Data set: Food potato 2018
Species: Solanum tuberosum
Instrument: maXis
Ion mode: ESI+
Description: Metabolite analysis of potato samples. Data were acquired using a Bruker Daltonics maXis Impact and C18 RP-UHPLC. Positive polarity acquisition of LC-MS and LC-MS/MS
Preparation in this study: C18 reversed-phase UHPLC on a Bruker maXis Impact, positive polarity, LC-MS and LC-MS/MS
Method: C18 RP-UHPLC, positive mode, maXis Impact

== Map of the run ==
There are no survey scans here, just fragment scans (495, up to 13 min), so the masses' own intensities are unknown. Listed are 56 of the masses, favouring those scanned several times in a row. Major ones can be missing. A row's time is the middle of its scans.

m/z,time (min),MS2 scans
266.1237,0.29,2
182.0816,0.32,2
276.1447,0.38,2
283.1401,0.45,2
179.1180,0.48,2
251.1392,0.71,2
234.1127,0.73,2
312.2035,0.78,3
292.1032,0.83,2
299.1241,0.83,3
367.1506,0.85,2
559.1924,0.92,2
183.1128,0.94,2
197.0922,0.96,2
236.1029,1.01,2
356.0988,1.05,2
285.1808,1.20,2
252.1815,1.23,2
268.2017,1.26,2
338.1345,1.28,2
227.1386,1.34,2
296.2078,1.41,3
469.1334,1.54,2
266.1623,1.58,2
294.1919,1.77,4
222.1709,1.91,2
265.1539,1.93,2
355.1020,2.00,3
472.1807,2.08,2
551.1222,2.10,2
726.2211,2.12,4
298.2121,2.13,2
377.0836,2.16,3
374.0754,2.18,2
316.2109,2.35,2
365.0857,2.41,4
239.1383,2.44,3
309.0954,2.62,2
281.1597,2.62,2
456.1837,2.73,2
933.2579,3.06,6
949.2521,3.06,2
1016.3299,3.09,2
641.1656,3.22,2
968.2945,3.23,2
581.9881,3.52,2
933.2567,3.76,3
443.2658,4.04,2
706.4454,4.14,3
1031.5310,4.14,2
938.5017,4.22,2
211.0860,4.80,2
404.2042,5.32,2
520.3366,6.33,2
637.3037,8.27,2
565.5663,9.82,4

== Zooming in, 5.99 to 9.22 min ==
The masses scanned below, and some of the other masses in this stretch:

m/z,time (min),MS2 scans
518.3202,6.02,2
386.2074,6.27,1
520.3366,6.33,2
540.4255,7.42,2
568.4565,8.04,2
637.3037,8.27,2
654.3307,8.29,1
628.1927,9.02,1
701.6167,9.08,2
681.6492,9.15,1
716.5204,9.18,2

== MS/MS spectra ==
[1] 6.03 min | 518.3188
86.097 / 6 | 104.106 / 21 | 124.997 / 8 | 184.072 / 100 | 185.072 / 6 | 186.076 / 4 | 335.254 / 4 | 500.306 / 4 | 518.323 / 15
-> Assigned ions: 184.072 C5H15NO4P+, 104.106 C5H14NO+. Ion C26H49NO7P+, likely [M+H]+ of C26H48NO7P; structure open. Likely class: Glycerophospholipids.

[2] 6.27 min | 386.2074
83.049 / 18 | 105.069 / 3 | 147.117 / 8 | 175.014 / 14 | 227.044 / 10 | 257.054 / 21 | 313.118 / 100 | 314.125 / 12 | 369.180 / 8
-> Tentative formulas, best first: C21H28N3O4+, score 0.75.

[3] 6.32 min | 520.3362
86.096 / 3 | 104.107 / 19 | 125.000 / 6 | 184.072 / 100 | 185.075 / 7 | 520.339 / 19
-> [M+H]+ of LPC 18:2, C26H50NO7P (rule-based lipid annotation). The chain is known only by its carbons and double bonds.

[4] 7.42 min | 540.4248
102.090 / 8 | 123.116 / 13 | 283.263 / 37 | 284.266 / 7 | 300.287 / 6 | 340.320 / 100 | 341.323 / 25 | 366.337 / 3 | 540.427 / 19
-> Fragment formulas: 340.320 C21H42NO2+, 300.287 C18H38NO2+, 283.263 C18H35O2+, 123.116 C9H15+, 102.090 C5H12NO+. Ion C31H58NO6+, likely [M+H]+ of C31H57NO6; structure open. Likely class: Fatty Acyls.
Ranked candidates for C31H57NO6 [M+H]+:
- 0.23 CCCCCCCCCCCCCCCC(=O)OCCN1C(C)(C)CC(OC(=O)CCC(=O)O)CC1(C)C (in silico)
- 0.77 not listed

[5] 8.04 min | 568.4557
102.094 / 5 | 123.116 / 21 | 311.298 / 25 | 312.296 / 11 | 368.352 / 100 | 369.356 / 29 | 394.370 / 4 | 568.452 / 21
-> Assigned ions: 368.352 C23H46NO2+, 123.116 C9H15+. Ion C33H62NO6+, likely [M+H]+ of C33H61NO6; structure open.
Ranked candidates for C33H61NO6 [M+H]+:
- 0.21 CCCCCCCCCCCCCCCCCC(=O)OCCN1C(C)(C)CC(OC(=O)CCC(=O)O)CC1(C)C (in silico)
- 0.79 not listed

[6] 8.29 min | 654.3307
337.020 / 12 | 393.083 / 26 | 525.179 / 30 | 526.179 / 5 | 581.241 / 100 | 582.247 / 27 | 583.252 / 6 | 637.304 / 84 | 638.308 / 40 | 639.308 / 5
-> Tentative formulas, best first: C29H52NO15+, score 0.36; C42H44N3O4+, score 0.11. Neutral losses: NH3 to 637.304.

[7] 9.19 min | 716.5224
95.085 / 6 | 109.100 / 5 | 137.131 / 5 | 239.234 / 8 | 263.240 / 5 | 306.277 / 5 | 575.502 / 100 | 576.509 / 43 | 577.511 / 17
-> Level 3: PE 34:2 | C39H74NO8P | [M+H]+.

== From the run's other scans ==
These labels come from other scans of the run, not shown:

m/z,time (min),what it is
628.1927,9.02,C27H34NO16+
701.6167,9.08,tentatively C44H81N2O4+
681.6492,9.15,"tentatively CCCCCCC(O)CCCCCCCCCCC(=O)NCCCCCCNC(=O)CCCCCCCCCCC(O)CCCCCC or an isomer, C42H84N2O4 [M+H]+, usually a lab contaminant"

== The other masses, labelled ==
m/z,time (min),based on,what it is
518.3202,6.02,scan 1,probably C26H48NO7P [M+H]+
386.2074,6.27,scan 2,no label
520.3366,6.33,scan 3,"LPC 18:2, C26H50NO7P [M+H]+"
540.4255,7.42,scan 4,probably C31H57NO6 [M+H]+
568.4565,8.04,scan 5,probably C33H61NO6 [M+H]+
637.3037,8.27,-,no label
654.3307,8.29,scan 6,no label
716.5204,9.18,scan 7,"PE 34:2, C39H74NO8P [M+H]+"